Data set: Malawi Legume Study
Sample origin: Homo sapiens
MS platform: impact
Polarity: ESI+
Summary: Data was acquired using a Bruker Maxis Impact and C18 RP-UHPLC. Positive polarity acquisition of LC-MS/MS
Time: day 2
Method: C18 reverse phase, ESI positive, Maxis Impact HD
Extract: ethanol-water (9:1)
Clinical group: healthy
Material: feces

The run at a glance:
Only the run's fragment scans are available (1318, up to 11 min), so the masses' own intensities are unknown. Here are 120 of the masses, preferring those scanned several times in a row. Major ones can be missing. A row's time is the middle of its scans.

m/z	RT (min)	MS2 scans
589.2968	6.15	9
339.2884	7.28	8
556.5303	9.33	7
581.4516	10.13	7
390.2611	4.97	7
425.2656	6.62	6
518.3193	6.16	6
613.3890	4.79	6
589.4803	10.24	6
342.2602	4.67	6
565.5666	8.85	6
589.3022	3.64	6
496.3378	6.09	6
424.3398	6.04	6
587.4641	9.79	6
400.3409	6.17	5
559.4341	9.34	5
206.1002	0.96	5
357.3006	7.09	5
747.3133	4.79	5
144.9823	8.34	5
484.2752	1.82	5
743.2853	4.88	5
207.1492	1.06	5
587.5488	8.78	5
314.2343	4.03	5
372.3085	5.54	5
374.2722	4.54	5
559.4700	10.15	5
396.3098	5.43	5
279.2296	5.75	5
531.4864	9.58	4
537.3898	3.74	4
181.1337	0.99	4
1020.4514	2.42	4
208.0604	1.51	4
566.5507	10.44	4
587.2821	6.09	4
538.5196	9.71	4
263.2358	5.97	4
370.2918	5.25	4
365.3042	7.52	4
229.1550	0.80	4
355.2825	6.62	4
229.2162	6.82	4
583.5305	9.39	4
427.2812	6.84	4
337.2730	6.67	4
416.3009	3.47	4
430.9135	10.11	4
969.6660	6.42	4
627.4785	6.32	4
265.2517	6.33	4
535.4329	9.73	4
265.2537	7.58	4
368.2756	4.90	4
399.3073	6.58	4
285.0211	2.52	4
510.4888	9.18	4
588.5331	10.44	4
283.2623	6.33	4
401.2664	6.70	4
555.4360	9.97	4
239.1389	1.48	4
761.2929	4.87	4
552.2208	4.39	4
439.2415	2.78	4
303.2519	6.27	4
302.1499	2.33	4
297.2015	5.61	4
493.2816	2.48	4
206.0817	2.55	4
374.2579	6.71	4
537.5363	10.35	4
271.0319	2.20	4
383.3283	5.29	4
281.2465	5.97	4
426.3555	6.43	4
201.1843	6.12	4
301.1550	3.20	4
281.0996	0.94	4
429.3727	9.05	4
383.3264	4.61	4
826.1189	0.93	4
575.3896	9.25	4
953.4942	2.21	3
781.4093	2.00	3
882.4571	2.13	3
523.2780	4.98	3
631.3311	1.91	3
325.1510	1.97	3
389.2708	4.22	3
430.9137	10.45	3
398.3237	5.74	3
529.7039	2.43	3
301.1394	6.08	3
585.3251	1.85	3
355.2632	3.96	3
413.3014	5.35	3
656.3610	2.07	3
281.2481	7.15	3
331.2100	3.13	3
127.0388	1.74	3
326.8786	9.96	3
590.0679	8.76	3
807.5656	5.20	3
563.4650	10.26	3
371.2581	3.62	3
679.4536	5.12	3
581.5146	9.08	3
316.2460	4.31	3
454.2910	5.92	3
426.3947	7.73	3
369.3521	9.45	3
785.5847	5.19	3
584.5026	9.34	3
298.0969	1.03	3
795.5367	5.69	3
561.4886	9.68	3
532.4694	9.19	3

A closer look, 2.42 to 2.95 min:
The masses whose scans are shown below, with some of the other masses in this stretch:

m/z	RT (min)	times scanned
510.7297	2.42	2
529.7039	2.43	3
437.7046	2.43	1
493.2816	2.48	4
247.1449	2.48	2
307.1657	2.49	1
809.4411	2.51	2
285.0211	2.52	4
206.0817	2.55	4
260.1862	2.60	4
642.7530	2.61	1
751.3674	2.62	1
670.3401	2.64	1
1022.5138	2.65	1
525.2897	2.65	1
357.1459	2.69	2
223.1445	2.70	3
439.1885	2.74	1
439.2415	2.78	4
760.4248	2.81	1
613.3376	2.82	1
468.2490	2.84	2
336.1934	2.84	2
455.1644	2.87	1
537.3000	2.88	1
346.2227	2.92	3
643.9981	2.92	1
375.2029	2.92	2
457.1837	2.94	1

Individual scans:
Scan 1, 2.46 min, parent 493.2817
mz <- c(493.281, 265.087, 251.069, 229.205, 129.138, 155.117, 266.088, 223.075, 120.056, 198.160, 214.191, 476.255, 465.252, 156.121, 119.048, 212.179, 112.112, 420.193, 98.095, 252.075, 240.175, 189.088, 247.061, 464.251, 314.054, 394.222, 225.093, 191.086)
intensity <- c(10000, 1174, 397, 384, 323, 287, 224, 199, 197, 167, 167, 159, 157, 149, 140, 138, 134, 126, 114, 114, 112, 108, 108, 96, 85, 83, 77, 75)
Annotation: Ion C28H37N4O4+, likely [M+H]+ of C28H36N4O4; structure open. (p = 0.88).
Ranked candidates for C28H36N4O4 [M+H]+: 27% O=C1C2c3cc(ccc3OC2c2ccc(O)cc2)C2CC(O)=NCCCN1CCCCNCCCN2 | 15% O=C1CC2NCCCNCCCCN(CCCN1)C(=O)C=Cc1ccc(O)c(c1)Oc1ccc2cc1 | 14% O=C1CC2NCCCNCCCCN(CCCN1)C(=O)C1c3c(cccc32)OC1c1ccc(O)cc1 | 44% not listed
Peak formulas, by exact mass: 112.112 C7H14N+ | 120.056 C6H6N3+ | 129.138 C7H17N2+ | 155.117 C8H15N2O+ | 189.088 C7H13N2O4+ | 191.086 C15H11+ | 198.160 C10H20N3O+ | 214.191 C11H24N3O+ | 223.075 C15H11O2+ | 240.175 C17H22N+ | 251.069 C16H11O3+ | 265.087 C17H13O3+ | 420.193 C24H26N3O4+ (C4H11N lost) | 464.251 C27H34N3O4+ (CH3N lost) | 465.252 C26H33N4O4+ (C2H4 lost) | 476.255 C28H34N3O4+ (NH3 lost) | 493.281 C28H37N4O4+ (precursor)

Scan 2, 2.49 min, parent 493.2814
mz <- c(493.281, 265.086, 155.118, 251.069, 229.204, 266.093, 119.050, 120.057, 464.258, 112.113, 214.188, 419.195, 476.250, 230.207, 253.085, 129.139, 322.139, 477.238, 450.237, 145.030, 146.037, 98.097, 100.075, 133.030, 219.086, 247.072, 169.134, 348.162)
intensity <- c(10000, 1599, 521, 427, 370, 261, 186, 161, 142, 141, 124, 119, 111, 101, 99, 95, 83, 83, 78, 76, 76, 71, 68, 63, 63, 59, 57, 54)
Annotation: [M+H]+ of C28H36N4O4; a weak lead is O=C1C2c3cc(ccc3OC2c2ccc(O)cc2)C2CC(O)=NCCCN1CCCCNCCCN2 or something close to it. (p = 0.51).
Ranked candidates for C28H36N4O4 [M+H]+: 35% O=C1C2c3cc(ccc3OC2c2ccc(O)cc2)C2CC(O)=NCCCN1CCCCNCCCN2 | 12% O=C1CC2NCCCNCCCCN(CCCN1)C(=O)C=Cc1ccc(O)c(c1)Oc1ccc2cc1 | 11% O=C1CC2NCCCNCCCCN(CCCN1)C(=O)C1c3c(cccc32)OC1c1ccc(O)cc1 | 6% O=C1CC2NCCCCNCCCN(CCCN1)C(=O)C1c3cc2ccc3OC1c1ccc(O)cc1 | 36% not listed
Peak formulas, by exact mass: 98.097 C6H12N+ | 100.075 C5H10NO+ | 112.113 C7H14N+ | 119.050 C8H7O+ | 120.057 C6H6N3+ | 129.139 C7H17N2+ | 155.118 C8H15N2O+ | 251.069 C16H11O3+ | 253.085 C16H13O3+ | 265.086 C17H13O3+ | 266.093 C15H12N3O2+ | 419.195 C25H27N2O4+ (C3H10N2 lost) | 450.237 C26H32N3O4+ (C2H5N lost) | 464.258 C27H34N3O4+ (CH3N lost) | 493.281 C28H37N4O4+ (precursor)

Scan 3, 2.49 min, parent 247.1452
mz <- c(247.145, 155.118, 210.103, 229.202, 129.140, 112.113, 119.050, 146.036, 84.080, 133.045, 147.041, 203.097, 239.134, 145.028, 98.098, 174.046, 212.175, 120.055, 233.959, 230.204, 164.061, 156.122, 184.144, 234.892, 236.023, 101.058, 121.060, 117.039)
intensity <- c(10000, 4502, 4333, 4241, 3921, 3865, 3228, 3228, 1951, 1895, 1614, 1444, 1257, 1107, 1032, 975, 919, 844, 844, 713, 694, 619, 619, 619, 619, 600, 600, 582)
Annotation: Best ion formula, uncertain: C14H19N2O2+. A better scan would help confirm this.

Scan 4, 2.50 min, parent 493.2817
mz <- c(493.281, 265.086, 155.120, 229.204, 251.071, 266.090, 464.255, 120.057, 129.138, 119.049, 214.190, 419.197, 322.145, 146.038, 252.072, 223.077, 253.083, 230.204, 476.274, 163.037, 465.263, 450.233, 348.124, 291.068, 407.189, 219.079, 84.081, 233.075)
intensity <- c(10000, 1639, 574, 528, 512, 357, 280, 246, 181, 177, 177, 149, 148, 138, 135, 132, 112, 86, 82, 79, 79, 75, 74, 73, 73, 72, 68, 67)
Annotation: Ion C28H37N4O4+, likely [M+H]+ of C28H36N4O4; structure open. (p = 0.91).
Ranked candidates for C28H36N4O4 [M+H]+: 27% O=C1C2c3cc(ccc3OC2c2ccc(O)cc2)C2CC(O)=NCCCN1CCCCNCCCN2 | 15% O=C1CC2NCCCNCCCCN(CCCN1)C(=O)C=Cc1ccc(O)c(c1)Oc1ccc2cc1 | 14% O=C1CC2NCCCNCCCCN(CCCN1)C(=O)C1c3c(cccc32)OC1c1ccc(O)cc1 | 44% not listed
Peak formulas, by exact mass: 84.081 C5H10N+ | 119.049 C8H7O+ | 129.138 C7H17N2+ | 214.190 C11H24N3O+ | 219.079 C16H11O+ | 223.077 C15H11O2+ | 251.071 C16H11O3+ | 265.086 C17H13O3+ | 322.145 C20H20NO3+ | 348.124 C21H18NO4+ | 419.197 C25H27N2O4+ (C3H10N2 lost) | 464.255 C27H34N3O4+ (CH3N lost) | 493.281 C28H37N4O4+ (precursor)

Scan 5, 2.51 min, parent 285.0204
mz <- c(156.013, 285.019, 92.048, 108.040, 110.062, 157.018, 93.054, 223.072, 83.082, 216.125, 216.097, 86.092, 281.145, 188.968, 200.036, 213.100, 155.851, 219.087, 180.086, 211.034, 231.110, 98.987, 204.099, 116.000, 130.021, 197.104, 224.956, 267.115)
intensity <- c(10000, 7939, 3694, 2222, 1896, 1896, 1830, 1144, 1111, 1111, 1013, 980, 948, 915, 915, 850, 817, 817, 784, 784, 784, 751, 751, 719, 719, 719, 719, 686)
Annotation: Ion formula C10H10ClN4O2S+; adduct and structure open.

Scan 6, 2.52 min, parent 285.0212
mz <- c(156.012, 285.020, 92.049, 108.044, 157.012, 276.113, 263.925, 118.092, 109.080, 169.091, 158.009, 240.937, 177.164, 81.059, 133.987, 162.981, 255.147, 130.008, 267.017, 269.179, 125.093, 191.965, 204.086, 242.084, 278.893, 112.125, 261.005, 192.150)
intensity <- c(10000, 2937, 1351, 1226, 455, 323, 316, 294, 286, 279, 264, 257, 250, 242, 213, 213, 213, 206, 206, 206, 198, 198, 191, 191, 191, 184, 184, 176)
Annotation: [M+H]+ of C10H9ClN4O2S; best candidate, uncertain: Sulfachloropyridazine, Nc1ccc(S(=O)(=O)Nc2ccc(Cl)nn2)cc1. A better scan would help confirm this. (p = 0.54).
Ranked candidates for C10H9ClN4O2S [M+H]+: 54% Sulfachloropyridazine, Nc1ccc(S(=O)(=O)Nc2ccc(Cl)nn2)cc1 | 28% Sulfaclozine, Nc1ccc(S(=O)(=O)Nc2cncc(Cl)n2)cc1 | 3% sulfachlorpyrazine, Nc1ccc(S(=O)(=O)Nc2cnc(Cl)cn2)cc1 | 15% not listed
Peak formulas, by exact mass: 92.049 C6H6N+ | 108.044 C6H6NO+ | 156.012 C6H6NO2S+ | 285.020 C10H10ClN4O2S+ (precursor)

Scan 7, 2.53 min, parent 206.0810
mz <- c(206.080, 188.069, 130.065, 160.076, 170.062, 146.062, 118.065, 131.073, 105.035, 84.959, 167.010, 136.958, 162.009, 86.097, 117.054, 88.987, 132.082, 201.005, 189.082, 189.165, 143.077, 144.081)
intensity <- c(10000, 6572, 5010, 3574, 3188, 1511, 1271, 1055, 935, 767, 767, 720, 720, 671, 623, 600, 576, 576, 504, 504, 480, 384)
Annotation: [M+H]+ of C11H11NO3, probably Indolelactic acid, O=C(O)C(O)Cc1c[nH]c2ccccc12. A better scan would help confirm this. (p = 0.83).
Ranked candidates for C11H11NO3 [M+H]+: 83% Indolelactic acid, O=C(O)C(O)Cc1c[nH]c2ccccc12 | 17% not listed
Peak formulas, by exact mass: 117.054 C5H9O3+ (C6H3N lost) | 118.065 C8H8N+ (C3H4O3 lost) | 130.065 C9H8N+ indolylmethyl (quinolinium) | 144.081 C10H10N+ (CH2O3 lost) | 160.076 C10H10NO+ (CH2O2 lost) | 188.069 C11H10NO2+ (H2O lost) | 206.080 C11H12NO3+ (precursor)

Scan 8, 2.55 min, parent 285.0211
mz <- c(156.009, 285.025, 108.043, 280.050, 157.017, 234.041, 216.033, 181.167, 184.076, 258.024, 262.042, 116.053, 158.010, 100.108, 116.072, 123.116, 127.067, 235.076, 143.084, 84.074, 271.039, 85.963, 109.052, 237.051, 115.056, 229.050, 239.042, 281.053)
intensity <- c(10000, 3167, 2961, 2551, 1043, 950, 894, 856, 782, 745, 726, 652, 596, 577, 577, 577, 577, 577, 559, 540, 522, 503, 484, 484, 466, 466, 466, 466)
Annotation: [M+H]+ of C10H9ClN4O2S; best candidate, uncertain: Sulfaclozine, Nc1ccc(S(=O)(=O)Nc2cncc(Cl)n2)cc1. (p = 0.58).
Ranked candidates for C10H9ClN4O2S [M+H]+: 58% Sulfaclozine, Nc1ccc(S(=O)(=O)Nc2cncc(Cl)n2)cc1 | 34% Sulfachloropyridazine, Nc1ccc(S(=O)(=O)Nc2ccc(Cl)nn2)cc1 | 3% 4-amino-N-(3-chloropyrazin-2-yl)benzenesulfonamide, Nc1ccc(S(=O)(=O)Nc2nccnc2Cl)cc1 | 5% not listed
Peak formulas, by exact mass: 158.010 C5H5ClN3O+

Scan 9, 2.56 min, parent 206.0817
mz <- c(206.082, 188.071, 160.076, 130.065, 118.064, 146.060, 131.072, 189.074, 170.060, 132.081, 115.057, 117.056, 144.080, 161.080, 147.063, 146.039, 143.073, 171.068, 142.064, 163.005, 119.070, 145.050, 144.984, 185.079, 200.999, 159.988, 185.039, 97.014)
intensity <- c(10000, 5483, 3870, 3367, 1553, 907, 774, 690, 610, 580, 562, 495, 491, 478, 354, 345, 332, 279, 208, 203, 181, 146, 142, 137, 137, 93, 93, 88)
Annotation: Indolelactic acid, C11H11NO3, [M+H]+, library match (level 2). SMILES O=C(O)C(O)Cc1c[nH]c2ccccc12 Stereochemistry is not determined.
Peak formulas, by exact mass: 130.065 C9H8N+ indolylmethyl (quinolinium) | 132.081 C9H10N+ (C2H2O3 lost) | 144.080 C10H10N+ (CH2O3 lost) | 146.060 C9H8NO+ (C2H4O2 lost) | 160.076 C10H10NO+ (CH2O2 lost) | 170.060 C11H8NO+ (2 H2O lost) | 188.071 C11H10NO2+ (H2O lost) | 206.082 C11H12NO3+ (precursor)

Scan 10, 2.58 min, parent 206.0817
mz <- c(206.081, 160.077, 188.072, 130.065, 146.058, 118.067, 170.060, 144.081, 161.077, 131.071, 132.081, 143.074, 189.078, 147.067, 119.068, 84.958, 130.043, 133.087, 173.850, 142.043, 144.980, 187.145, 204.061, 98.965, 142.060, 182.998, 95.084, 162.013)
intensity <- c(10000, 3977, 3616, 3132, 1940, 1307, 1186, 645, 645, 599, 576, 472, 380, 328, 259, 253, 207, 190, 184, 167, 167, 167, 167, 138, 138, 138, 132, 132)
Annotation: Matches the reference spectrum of Indolelactic acid. Formula C11H11NO3, ion [M+H]+, structure O=C(O)C(O)Cc1c[nH]c2ccccc12.
Peak formulas, by exact mass: 130.065 C9H8N+ indolylmethyl (quinolinium) | 132.081 C9H10N+ (C2H2O3 lost) | 144.081 C10H10N+ (CH2O3 lost) | 160.077 C10H10NO+ (CH2O2 lost) | 170.060 C11H8NO+ (2 H2O lost) | 206.081 C11H12NO3+ (precursor)

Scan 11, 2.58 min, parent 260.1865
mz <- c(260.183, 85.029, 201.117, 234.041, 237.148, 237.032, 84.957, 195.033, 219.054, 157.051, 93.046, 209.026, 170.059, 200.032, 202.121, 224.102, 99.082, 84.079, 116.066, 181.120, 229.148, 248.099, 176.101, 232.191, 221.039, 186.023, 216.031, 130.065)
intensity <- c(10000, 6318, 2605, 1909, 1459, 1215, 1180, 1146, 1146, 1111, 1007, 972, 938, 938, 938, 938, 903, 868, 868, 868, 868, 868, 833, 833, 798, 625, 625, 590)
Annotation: Ion formula C13H26NO4+; adduct and structure open.

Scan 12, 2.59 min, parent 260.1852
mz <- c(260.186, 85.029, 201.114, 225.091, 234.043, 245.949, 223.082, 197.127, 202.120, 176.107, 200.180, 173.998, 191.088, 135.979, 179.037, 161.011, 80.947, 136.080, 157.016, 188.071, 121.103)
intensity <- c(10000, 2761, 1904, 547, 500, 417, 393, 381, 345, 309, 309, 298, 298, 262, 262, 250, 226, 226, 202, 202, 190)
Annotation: Best ion formula, uncertain: C13H26NO4+.

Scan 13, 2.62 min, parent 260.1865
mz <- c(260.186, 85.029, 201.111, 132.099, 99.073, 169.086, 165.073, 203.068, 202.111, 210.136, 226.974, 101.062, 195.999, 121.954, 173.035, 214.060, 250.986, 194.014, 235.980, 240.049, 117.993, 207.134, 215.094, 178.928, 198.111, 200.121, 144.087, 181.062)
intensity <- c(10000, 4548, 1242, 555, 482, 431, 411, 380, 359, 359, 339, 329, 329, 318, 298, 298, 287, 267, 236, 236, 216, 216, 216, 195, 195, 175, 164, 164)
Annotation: Ion formula C13H26NO4+; adduct and structure open. (p = 0.96).
Peak formulas, by exact mass: 85.029 C4H5O2+ | 198.111 C10H16NO3+ | 201.111 C10H17O4+ (C3H9N lost) | 260.186 C13H26NO4+ (precursor)

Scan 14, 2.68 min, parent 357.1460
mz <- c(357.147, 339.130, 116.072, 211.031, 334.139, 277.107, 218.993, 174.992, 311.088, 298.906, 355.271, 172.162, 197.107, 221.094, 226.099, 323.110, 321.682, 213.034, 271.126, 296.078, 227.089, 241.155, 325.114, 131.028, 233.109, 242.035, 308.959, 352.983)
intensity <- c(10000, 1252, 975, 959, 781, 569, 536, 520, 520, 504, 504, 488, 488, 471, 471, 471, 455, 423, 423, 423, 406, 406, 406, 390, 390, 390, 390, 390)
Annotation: Best ion formula, uncertain: C19H21N2O5+. A better scan would help confirm this.

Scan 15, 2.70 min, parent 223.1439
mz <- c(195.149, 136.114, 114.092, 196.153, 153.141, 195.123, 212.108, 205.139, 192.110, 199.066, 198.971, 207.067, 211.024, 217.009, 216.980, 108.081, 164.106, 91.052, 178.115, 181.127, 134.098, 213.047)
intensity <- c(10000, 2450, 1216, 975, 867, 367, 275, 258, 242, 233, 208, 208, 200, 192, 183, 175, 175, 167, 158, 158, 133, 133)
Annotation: Best ion formula, uncertain: C12H19N2O2+. A better scan would help confirm this. (p = 0.78).
Peak formulas, by exact mass: 114.092 C6H12NO+ | 195.149 C11H19N2O+ (CO lost)

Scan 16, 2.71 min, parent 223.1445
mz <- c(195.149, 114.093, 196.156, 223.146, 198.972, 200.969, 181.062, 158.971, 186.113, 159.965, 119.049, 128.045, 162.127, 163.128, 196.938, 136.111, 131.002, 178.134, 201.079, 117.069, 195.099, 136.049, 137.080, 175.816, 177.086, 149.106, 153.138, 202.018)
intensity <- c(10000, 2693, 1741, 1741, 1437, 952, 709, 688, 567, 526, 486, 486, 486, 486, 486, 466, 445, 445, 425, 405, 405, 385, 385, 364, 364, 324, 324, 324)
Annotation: Best ion formula, uncertain: C12H19N2O2+. A better scan would help confirm this. (p = 0.73).
Peak formulas, by exact mass: 117.069 C9H9+ | 119.049 C8H7O+ | 136.111 C9H14N+ (C3H5NO2 lost) | 162.127 C11H16N+ (CH3NO2 lost) | 195.149 C11H19N2O+ (CO lost) | 223.146 C12H19N2O2+ (precursor)

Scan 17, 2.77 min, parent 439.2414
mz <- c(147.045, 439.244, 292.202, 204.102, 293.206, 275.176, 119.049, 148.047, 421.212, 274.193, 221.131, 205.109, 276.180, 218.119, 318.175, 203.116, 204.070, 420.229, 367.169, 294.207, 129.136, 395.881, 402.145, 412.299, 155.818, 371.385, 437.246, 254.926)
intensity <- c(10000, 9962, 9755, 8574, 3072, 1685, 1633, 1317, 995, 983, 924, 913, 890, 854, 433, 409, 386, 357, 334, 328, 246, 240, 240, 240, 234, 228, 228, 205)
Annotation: [M+H]+ of C25H31N3O4; probably Dicoumaroyl Spermidine, O=C(C=Cc1ccc(O)cc1)NCCCCNCCCNC(=O)C=Cc1ccc(O)cc1 or a near isomer. The selected precursor is its M+1 isotope peak. (p = 0.72)

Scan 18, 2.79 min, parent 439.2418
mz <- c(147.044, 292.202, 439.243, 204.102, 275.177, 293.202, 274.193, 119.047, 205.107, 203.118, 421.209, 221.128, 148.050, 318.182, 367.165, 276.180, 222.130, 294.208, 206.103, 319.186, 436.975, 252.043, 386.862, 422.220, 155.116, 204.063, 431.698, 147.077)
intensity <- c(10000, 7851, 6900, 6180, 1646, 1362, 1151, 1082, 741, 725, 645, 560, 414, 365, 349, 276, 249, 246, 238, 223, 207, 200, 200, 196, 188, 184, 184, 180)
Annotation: [M+H]+ of C25H31N3O4; probably Dicoumaroyl Spermidine, O=C(C=Cc1ccc(O)cc1)NCCCCNCCCNC(=O)C=Cc1ccc(O)cc1 or a near isomer. The selected precursor is its M+1 isotope peak. (p = 0.70)

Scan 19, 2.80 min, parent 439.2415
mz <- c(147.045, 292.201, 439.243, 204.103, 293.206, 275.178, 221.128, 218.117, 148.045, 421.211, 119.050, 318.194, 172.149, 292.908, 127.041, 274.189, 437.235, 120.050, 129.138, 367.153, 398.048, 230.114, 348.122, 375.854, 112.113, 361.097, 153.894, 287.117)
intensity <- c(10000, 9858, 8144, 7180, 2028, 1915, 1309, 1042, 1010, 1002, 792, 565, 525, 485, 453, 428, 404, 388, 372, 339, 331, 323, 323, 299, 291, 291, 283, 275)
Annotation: [M+H]+ of C25H31N3O4; a weak lead is Dicoumaroyl Spermidine, O=C(C=Cc1ccc(O)cc1)NCCCCNCCCNC(=O)C=Cc1ccc(O)cc1 or something close to it. The selected precursor is its M+1 isotope peak. (p = 0.67)

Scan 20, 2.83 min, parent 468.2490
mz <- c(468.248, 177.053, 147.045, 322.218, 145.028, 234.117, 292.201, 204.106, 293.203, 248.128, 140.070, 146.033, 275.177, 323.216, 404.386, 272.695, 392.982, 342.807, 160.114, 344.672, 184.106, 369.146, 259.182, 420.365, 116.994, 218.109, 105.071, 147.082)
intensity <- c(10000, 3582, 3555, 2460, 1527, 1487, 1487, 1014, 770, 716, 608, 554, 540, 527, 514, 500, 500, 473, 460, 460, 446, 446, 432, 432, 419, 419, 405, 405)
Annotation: Ion C26H34N3O5+, likely [M+H]+ of C26H33N3O5; structure open. (p = 0.96).
Ranked candidates for C26H33N3O5 [M+H]+: 20% COc1cc(C=CC(=O)NCCCCNCCCNC(=O)C=Cc2ccc(O)cc2)ccc1O | 14% COc1cc(C=CC(=O)N(CCCN)CCCCNC(=O)C=Cc2ccc(O)cc2)ccc1O | 10% COc1cc(C=CC(=O)NCCCNCCCCNC(=O)C=Cc2ccc(O)cc2)ccc1O | 10% COc1cc(C=CC(=O)NCCCCN(CCCN)C(=O)C=Cc2ccc(O)cc2)ccc1O | 6% COc1cc(C=CC(=O)NCCCN(CCCCN)C(=O)C=Cc2ccc(O)cc2)ccc1O | 40% not listed
Peak formulas, by exact mass: 116.994 C2HN2O4+ | 140.070 C7H10NO2+ | 145.028 C9H5O2+ | 248.128 C14H18NO3+ | 259.182 C16H23N2O+ | 275.177 C16H23N2O2+ | 292.201 C16H26N3O2+ | 293.203 C20H25N2+ | 322.218 C22H28NO+ | 369.146 C20H21N2O5+ (C6H13N lost) | 468.248 C26H34N3O5+ (precursor)

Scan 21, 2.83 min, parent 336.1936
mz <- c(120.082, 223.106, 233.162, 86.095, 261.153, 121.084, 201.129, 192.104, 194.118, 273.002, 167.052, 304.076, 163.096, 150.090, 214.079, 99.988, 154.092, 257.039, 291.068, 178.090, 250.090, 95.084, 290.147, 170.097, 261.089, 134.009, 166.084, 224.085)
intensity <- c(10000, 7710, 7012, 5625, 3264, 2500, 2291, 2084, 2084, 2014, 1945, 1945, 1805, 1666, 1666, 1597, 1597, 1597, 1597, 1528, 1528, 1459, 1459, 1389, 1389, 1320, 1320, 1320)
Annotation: Best ion formula, uncertain: C17H26N3O4+. A better scan would help confirm this.

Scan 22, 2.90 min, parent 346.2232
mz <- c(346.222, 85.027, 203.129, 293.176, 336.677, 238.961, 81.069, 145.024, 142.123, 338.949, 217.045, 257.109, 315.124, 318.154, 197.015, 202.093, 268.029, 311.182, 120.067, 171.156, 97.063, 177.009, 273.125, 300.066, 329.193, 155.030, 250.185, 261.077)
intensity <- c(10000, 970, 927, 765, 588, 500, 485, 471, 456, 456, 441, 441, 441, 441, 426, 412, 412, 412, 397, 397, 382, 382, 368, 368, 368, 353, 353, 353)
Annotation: Ion formula C17H32NO6+; adduct and structure open. A better scan would help confirm this.

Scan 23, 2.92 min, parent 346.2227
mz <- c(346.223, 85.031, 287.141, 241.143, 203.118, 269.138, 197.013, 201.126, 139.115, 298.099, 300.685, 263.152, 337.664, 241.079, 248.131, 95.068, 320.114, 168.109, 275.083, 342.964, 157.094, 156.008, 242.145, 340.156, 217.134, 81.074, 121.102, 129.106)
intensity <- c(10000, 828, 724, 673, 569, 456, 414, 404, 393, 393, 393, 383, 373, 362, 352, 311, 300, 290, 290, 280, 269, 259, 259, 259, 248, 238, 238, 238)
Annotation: Best ion formula, uncertain: C17H32NO6+. A better scan would help confirm this.

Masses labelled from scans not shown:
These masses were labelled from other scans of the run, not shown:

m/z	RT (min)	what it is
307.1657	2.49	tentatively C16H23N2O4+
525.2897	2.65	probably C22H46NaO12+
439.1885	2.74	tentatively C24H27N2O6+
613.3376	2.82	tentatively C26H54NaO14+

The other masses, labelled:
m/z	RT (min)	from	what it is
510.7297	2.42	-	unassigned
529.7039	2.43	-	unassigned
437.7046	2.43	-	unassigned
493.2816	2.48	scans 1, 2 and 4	tentatively O=C1C2c3cc(ccc3OC2c2ccc(O)cc2)C2CC(O)=NCCCN1CCCCNCCCN2 or an isomer, C28H36N4O4 [M+H]+
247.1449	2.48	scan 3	tentatively C14H19N2O2+
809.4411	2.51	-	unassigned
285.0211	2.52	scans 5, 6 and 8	tentatively Sulfachloropyridazine, C10H9ClN4O2S [M+H]+, often an added standard
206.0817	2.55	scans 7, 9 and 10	likely Indolelactic acid, C11H11NO3 [M+H]+
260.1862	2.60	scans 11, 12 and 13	probably C13H26NO4+
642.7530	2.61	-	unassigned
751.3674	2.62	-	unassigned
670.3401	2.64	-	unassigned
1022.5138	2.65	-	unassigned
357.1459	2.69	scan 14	tentatively C19H21N2O5+
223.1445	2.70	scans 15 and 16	tentatively C12H19N2O2+
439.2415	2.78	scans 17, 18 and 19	perhaps an isotope peak of C25H32N3O4+
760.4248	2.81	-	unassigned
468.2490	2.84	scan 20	probably C26H33N3O5 [M+H]+
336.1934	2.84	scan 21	tentatively C17H26N3O4+
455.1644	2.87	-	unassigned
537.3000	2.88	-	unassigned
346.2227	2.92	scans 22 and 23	probably C17H32NO6+
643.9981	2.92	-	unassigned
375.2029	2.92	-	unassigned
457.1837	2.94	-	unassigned